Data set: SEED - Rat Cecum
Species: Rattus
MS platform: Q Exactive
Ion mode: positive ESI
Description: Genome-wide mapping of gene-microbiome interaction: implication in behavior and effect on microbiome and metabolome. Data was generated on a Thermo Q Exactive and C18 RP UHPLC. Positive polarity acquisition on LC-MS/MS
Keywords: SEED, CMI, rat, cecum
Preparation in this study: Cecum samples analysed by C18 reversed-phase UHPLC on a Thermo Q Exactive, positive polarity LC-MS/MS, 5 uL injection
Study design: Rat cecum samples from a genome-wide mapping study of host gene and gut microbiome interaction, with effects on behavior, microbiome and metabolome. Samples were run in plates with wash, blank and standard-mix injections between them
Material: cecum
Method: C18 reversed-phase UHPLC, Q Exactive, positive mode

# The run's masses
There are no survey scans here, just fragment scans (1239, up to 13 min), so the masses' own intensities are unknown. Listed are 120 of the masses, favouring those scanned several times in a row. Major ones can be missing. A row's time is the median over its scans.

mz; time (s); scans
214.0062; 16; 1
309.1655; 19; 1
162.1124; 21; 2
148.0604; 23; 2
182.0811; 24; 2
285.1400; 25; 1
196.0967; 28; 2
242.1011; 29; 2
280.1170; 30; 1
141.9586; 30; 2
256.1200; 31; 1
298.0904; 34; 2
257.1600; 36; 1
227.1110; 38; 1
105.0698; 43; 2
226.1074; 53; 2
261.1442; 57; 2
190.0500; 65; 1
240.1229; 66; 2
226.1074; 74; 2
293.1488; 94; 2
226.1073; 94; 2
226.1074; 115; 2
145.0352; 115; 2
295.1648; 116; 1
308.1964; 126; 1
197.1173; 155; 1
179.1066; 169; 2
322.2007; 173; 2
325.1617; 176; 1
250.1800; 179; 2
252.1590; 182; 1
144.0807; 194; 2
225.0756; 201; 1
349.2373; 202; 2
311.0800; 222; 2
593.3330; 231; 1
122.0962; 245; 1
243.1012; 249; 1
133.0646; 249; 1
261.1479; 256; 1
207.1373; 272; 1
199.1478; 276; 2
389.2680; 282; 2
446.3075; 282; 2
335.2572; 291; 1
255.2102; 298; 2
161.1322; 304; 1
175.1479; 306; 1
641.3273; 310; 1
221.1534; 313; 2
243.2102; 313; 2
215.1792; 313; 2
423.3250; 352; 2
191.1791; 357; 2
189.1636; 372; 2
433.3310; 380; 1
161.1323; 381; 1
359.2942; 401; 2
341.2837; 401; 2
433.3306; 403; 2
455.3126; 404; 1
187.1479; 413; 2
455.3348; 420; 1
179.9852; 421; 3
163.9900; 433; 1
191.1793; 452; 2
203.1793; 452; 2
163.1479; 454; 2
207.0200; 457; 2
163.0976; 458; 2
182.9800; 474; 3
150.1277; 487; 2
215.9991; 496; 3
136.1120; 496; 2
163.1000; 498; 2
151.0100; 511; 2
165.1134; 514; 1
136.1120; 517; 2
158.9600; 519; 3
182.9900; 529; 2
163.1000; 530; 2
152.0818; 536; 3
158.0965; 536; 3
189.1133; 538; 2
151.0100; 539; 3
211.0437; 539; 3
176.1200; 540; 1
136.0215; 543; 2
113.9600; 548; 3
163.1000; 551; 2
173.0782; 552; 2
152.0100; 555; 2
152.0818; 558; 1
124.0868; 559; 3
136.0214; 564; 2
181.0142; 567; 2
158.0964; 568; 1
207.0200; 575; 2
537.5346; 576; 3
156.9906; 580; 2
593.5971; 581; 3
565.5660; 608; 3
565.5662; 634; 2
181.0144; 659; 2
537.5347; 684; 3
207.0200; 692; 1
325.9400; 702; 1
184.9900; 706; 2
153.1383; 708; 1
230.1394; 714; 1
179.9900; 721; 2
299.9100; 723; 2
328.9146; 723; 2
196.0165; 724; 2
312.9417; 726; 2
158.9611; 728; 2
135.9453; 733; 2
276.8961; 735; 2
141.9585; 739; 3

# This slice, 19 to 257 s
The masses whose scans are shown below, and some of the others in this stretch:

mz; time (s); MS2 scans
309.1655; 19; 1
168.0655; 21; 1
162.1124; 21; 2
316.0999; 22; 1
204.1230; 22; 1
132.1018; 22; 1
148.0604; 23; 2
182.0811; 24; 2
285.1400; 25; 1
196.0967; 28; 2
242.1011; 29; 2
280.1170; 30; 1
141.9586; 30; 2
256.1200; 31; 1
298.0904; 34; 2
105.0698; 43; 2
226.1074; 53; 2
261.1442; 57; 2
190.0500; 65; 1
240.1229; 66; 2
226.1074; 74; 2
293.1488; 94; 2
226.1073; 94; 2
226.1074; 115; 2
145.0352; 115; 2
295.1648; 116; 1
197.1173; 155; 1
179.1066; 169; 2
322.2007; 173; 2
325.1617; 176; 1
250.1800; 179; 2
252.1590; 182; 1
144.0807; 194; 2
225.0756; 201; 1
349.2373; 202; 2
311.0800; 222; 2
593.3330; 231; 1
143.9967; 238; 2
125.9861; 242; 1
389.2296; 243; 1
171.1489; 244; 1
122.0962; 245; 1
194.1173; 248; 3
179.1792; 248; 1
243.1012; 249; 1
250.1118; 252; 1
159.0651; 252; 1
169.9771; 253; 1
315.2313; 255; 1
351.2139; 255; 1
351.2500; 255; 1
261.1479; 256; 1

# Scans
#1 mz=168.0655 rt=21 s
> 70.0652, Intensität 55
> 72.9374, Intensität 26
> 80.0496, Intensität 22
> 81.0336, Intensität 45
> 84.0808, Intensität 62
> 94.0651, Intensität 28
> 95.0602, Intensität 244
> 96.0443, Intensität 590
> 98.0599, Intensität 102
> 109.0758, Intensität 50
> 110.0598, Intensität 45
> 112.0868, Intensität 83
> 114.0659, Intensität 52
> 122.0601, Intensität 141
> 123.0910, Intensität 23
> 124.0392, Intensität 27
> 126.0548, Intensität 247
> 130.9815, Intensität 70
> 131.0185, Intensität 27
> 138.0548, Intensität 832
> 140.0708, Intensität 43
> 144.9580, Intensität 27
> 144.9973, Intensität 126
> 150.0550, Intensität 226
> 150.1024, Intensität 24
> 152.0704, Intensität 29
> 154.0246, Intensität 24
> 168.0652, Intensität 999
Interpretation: Ion formula probably C8H10NO3+. Estimated probability 0.70.
Annotated peaks:
168.0652: precursor
150.0550: C8H8NO2+ loss of H2O
140.0708: C7H10NO2+ loss of CO
138.0548: C7H8NO2+ loss of CH2O
126.0548: C6H8NO2+ loss of C2H2O
122.0601: C7H8NO+ loss of CH2O2
110.0598: C6H8NO+ loss of C2H2O2
98.0599: C5H8NO+ loss of C3H2O2
96.0443: C5H6NO+ loss of C3H4O2
84.0808: C5H10N+ loss of C3O3
81.0336: C5H5O+ loss of C3H5NO2
70.0652: C4H8N+ loss of C4H2O3

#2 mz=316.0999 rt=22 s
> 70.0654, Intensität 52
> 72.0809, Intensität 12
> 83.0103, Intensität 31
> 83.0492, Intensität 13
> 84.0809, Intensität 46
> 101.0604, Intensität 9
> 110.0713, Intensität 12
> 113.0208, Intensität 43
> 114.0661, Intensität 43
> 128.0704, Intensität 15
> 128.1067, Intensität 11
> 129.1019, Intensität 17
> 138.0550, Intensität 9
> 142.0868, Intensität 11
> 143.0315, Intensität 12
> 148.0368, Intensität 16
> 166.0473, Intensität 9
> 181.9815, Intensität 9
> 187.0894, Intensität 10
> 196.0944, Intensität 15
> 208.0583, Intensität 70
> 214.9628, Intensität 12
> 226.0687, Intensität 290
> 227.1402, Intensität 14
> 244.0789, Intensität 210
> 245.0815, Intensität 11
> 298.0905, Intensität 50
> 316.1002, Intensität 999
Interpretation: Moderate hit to N-Acetylmuramic Acid, CC(=O)NC1C(O)OC(CO)C(O)C1OC(C)C(=O)O; C11H19NO8 as [M+Na]+. The formula is firmer than the structure.
Annotated peaks:
316.1002: precursor
298.0905: C11H17NNaO7+ loss of H2O
244.0789: C8H15NNaO6+ loss of C3H4O2
226.0687: C8H13NNaO5+ loss of C3H6O3
208.0583: C8H11NNaO4+ loss of C3H8O4
166.0473: C6H9NNaO3+ loss of C5H10O5
148.0368: C6H7NNaO2+ loss of C5H12O6
143.0315: C4H8NaO4+ loss of C7H11NO4
138.0550: C7H8NO2+
113.0208: C3H6NaO3+
83.0103: C2H4NaO2+

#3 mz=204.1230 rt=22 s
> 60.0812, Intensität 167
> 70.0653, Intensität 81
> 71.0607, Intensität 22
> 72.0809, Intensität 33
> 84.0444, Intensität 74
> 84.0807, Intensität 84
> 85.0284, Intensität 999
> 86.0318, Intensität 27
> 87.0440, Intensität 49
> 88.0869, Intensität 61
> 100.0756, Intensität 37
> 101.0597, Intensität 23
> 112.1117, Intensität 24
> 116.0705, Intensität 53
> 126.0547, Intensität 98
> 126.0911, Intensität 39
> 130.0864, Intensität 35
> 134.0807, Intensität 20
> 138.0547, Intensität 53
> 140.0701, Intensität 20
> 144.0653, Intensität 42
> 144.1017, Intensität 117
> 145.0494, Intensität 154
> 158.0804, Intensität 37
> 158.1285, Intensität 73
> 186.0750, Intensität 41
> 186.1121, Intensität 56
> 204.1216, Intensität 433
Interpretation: Ion formula C9H18NO4+; adduct and structure open. Estimated probability 1.00.
Annotated peaks:
204.1216: precursor
186.1121: C9H16NO3+ loss of H2O
145.0494: C6H9O4+ loss of C3H9N
144.1017: C7H14NO2+ loss of C2H4O2
144.0653: C6H10NO3+ loss of C3H8O
138.0547: C7H8NO2+
126.0547: C6H8NO2+
116.0705: C5H10NO2+ loss of C4H8O2
87.0440: C4H7O2+ loss of C5H11NO2
85.0284: C4H5O2+ loss of C5H13NO2
84.0807: C5H10N+ loss of C4H8O4
84.0444: C4H6NO+ loss of C5H12O3
70.0653: C4H8N+ loss of C5H10O4
60.0812: C3H10N+ loss of C6H8O4

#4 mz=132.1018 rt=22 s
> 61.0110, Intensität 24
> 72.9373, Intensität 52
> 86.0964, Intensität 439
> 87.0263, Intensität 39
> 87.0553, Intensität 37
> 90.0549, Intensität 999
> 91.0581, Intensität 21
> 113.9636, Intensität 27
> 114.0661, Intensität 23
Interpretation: Likely formula C6H13NO2 ([M+H]+, ion C6H14NO2+). Estimated probability 0.97.
Annotated peaks:
90.0549: C3H8NO2+ loss of C3H6
86.0964: C5H12N+ loss of CH2O2
Chance of each structure for C6H13NO2 [M+H]+:
2-(propan-2-ylamino)propanoic acid, CC(C)NC(C)C(=O)O, p=5%
Leucine, CC(C)CC(N)C(=O)O, p=5%
not listed, p=90%

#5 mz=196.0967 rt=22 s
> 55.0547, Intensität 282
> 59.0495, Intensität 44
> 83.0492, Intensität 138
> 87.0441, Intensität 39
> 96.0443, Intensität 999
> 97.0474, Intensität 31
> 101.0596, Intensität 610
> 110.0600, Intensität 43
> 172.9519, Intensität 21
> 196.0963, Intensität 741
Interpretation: Ion formula C10H14NO3+; adduct and structure open. Estimated probability 0.99.
Annotated peaks:
196.0963: precursor
110.0600: C6H8NO+ loss of C4H6O2
101.0596: C5H9O2+ loss of C5H5NO
96.0443: C5H6NO+ loss of C5H8O2
83.0492: C5H7O+ loss of C5H7NO2
59.0495: C3H7O+ loss of C7H7NO2
55.0547: C4H7+ loss of C6H7NO3

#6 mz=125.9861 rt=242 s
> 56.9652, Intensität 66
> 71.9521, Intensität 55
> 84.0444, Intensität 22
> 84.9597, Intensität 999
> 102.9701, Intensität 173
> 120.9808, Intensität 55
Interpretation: Reads as calcium adduct ion (CaC3H4NO2+). Estimated probability 0.65.

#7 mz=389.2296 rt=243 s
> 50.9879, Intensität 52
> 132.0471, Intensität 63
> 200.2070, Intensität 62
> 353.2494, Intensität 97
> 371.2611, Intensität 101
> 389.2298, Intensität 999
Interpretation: Ion formula probably C21H34NaO5+.

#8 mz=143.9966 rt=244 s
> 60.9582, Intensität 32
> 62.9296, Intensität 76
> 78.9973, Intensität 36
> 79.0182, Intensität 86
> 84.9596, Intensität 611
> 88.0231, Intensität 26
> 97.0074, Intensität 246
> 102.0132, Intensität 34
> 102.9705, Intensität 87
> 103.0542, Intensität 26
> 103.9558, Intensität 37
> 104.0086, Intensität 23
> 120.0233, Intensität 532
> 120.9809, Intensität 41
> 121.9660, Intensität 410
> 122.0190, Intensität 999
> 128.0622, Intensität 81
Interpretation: Likely inorganic or metal-containing ion. A better scan would help confirm this. Estimated probability 0.78.

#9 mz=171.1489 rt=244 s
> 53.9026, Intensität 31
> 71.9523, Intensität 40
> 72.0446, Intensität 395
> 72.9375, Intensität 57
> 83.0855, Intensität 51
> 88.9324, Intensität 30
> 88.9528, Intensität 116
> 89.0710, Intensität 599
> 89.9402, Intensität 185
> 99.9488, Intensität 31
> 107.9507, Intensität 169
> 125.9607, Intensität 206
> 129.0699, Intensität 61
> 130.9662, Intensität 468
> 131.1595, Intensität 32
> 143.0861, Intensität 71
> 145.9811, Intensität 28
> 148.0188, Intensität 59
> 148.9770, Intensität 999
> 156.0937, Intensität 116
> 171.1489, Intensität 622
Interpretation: Ion formula probably C9H19N2O+. Some main peaks are unassigned, so the spectrum may be mixed.

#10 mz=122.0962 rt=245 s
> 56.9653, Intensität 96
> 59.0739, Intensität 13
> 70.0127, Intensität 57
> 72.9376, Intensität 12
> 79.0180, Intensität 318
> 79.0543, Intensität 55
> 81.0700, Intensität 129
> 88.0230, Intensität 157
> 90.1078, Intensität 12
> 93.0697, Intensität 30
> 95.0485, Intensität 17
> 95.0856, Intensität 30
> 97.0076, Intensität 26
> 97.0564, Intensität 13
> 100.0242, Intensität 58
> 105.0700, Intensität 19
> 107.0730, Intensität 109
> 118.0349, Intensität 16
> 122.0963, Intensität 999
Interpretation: Ion formula C8H12N+; adduct and structure open.

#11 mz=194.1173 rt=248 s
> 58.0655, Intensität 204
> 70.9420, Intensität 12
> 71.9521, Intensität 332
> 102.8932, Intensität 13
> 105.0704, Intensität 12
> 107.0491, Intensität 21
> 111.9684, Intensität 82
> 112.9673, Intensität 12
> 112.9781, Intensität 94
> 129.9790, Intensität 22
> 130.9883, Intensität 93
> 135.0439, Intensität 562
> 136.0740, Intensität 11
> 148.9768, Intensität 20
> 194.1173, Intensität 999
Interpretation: Likely formula C11H16NO2 ([M]+, ion C11H16NO2+). Estimated probability 0.81.
Annotated peaks:
194.1173: precursor
135.0439: C8H7O2+ loss of C3H9N
58.0655: C3H8N+ loss of C8H8O2
Chance of each structure for C11H16NO2 [M]+:
(4-carboxyphenyl)methyl-trimethylazanium, C[N+](C)(C)Cc1ccc(C(=O)O)cc1, p=48%
(3-carboxyphenyl)methyl-trimethylazanium, C[N+](C)(C)Cc1cccc(C(=O)O)c1, p=3%
not listed, p=49%

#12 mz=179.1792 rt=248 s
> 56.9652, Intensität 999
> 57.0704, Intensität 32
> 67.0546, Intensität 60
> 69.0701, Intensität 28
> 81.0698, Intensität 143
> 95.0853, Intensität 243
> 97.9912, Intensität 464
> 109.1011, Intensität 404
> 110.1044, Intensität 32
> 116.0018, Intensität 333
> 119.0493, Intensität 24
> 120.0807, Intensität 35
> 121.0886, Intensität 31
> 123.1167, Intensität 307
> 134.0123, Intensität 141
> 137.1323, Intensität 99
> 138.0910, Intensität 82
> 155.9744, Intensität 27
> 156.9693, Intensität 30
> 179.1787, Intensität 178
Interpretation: Ion formula C13H23+; adduct and structure open. Some main peaks are unassigned, so the spectrum may be mixed.

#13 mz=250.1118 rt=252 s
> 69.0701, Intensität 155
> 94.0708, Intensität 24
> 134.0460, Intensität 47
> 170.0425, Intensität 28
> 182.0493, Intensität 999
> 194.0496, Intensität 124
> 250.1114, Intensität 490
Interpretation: [M+H]+ of C11H15N5S, probably N-(3-methylbut-2-enyl)-2-methylsulfanyl-7H-purin-6-amine, CSc1nc(NCC=C(C)C)c2[nH]cnc2n1. Estimated probability 0.73.
Annotated peaks:
250.1114: precursor
194.0496: C7H8N5S+ (*CNc1nc(SC)nc2nc[nH]c12)
182.0493: C6H8N5S+ (*Nc1nc(SC)nc2nc[nH]c12)
134.0460: C5H4N5+ loss of C6H12S
69.0701: C5H9+ (*CC=C(C)C)
Chance of each structure for C11H15N5S [M+H]+:
N-(3-methylbut-2-enyl)-2-methylsulfanyl-7H-purin-6-amine, CSc1nc(NCC=C(C)C)c2[nH]cnc2n1, p=73%
not listed, p=27%

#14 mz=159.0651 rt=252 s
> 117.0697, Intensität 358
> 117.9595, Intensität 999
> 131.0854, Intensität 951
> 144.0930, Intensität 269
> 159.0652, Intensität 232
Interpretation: Ion formula probably C7H11O4+. A better scan would help confirm this.

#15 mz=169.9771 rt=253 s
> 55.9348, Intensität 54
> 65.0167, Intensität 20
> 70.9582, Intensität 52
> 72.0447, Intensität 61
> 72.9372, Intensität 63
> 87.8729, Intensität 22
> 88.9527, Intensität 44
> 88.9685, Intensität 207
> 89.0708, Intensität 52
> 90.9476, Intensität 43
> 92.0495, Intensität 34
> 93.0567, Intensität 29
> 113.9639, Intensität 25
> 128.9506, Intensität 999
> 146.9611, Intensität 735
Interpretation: Likely inorganic or metal-containing ion. Estimated probability 0.80.

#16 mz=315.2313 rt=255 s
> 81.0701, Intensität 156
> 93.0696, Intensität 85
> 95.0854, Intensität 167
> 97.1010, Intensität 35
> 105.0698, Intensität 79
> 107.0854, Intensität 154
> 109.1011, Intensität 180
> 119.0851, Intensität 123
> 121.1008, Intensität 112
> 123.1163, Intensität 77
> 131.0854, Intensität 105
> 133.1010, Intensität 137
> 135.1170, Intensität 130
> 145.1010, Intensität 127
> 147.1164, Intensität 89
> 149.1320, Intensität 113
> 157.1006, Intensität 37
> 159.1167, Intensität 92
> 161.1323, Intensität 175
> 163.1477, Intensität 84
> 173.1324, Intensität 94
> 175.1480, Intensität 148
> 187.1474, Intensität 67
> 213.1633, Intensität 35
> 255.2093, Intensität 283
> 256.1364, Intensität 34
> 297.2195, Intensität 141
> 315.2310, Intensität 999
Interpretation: Ion formula C21H31O2+; adduct and structure open. Estimated probability 1.00.
Annotated peaks:
315.2310: precursor
213.1633: C16H21+ loss of C5H10O2
187.1474: C14H19+ loss of C7H12O2
175.1480: C13H19+ loss of C8H12O2
173.1324: C13H17+ loss of C8H14O2
163.1477: C12H19+ loss of C9H12O2
161.1323: C12H17+ loss of C9H14O2
159.1167: C12H15+ loss of C9H16O2
157.1006: C12H13+ loss of C9H18O2
149.1320: C11H17+ loss of C10H14O2
147.1164: C11H15+ loss of C10H16O2
145.1010: C11H13+ loss of C10H18O2
135.1170: C10H15+ loss of C11H16O2
133.1010: C10H13+ loss of C11H18O2
131.0854: C10H11+ loss of C11H20O2
123.1163: C9H15+ loss of C12H16O2
121.1008: C9H13+ loss of C12H18O2
119.0851: C9H11+ loss of C12H20O2
109.1011: C8H13+
107.0854: C8H11+
105.0698: C8H9+
97.1010: C7H13+
95.0854: C7H11+
93.0696: C7H9+
81.0701: C6H9+

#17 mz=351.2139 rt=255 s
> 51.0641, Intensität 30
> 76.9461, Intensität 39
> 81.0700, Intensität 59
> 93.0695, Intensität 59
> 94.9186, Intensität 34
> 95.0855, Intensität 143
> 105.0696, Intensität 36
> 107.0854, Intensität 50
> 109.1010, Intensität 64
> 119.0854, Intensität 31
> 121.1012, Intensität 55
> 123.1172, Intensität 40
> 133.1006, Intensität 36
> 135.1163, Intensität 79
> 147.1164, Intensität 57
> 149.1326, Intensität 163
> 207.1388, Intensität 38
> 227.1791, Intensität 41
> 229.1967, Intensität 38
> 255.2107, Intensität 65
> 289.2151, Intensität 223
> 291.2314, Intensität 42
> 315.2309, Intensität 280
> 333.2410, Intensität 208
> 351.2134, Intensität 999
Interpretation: Ion formula probably C18H32NaO5+. The call may need more than this one scan.

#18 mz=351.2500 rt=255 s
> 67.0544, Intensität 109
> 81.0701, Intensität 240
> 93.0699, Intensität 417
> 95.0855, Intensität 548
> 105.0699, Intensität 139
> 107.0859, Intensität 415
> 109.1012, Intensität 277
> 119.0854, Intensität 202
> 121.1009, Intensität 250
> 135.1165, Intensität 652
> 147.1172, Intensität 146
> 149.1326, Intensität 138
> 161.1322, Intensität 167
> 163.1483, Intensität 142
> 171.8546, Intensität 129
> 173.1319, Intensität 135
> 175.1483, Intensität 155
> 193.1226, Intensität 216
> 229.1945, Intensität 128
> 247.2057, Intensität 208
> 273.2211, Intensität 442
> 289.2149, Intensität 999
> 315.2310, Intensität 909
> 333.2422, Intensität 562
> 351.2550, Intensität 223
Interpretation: Ion formula probably C21H35O4+. Estimated probability 0.80.
Annotated peaks:
351.2550: precursor
333.2422: C21H33O3+ loss of H2O
315.2310: C21H31O2+ loss of 2 H2O
289.2149: C19H29O2+ loss of C2H6O2
273.2211: C19H29O+ loss of C2H6O3
247.2057: C17H27O+ loss of C4H8O3
229.1945: C17H25+ loss of C4H10O4
193.1226: C12H17O2+ loss of C9H18O2
175.1483: C13H19+ loss of C8H16O4
173.1319: C13H17+ loss of C8H18O4
163.1483: C12H19+ loss of C9H16O4
161.1322: C12H17+ loss of C9H18O4
149.1326: C11H17+
147.1172: C11H15+
135.1165: C10H15+
121.1009: C9H13+
119.0854: C9H11+
109.1012: C8H13+
107.0859: C8H11+
105.0699: C8H9+
95.0855: C7H11+
93.0699: C7H9+
81.0701: C6H9+
67.0544: C5H7+

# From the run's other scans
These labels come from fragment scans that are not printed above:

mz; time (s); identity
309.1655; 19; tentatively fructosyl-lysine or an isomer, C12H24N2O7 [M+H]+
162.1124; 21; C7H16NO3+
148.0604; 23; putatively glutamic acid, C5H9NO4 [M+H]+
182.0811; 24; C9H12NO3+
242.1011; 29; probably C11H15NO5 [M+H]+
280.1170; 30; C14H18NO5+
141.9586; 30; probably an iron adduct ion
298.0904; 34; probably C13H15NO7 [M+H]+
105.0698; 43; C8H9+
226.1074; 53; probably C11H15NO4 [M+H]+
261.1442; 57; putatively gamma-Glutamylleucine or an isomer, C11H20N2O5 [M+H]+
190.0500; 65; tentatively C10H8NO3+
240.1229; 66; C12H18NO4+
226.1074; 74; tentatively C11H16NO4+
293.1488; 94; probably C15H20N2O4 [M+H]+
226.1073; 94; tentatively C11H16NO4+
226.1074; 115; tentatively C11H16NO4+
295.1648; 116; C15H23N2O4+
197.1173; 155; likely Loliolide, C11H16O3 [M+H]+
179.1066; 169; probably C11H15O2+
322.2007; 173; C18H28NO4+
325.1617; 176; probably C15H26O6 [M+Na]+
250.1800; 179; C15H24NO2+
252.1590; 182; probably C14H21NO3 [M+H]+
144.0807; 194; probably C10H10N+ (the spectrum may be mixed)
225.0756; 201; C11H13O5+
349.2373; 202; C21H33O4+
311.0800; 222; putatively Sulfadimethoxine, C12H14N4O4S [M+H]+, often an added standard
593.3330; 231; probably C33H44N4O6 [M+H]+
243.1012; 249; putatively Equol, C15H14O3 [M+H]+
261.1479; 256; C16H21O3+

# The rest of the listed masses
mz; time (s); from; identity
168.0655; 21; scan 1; tentatively C8H10NO3+
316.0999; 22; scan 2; tentatively N-Acetylmuramic Acid or an isomer, C11H19NO8 [M+Na]+
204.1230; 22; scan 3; C9H18NO4+
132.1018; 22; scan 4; probably C6H13NO2 [M+H]+
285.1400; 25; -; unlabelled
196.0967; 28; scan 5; C10H14NO3+
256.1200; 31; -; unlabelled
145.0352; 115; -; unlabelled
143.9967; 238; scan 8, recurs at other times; probably an inorganic or metal-containing ion (perhaps background, or a peak's tail)
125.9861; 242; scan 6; probably a calcium adduct ion
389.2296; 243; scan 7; tentatively C21H34NaO5+
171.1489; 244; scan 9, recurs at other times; tentatively C9H19N2O+ (the spectrum may be mixed) (perhaps background, or a peak's tail)
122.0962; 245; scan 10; probably C8H12N+
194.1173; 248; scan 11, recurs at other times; probably C11H16NO2 [M]+ (perhaps background, or a peak's tail)
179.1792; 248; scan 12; probably C13H23+ (the spectrum may be mixed)
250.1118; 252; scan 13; likely N-(3-methylbut-2-enyl)-2-methylsulfanyl-7H-purin-6-amine, C11H15N5S [M+H]+
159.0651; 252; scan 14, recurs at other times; tentatively C7H11O4+ (perhaps background, or a peak's tail)
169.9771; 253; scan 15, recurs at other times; probably an inorganic or metal-containing ion (perhaps background, or a peak's tail)
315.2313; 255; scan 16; C21H31O2+
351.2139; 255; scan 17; tentatively C18H32NaO5+
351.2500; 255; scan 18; tentatively C21H35O4+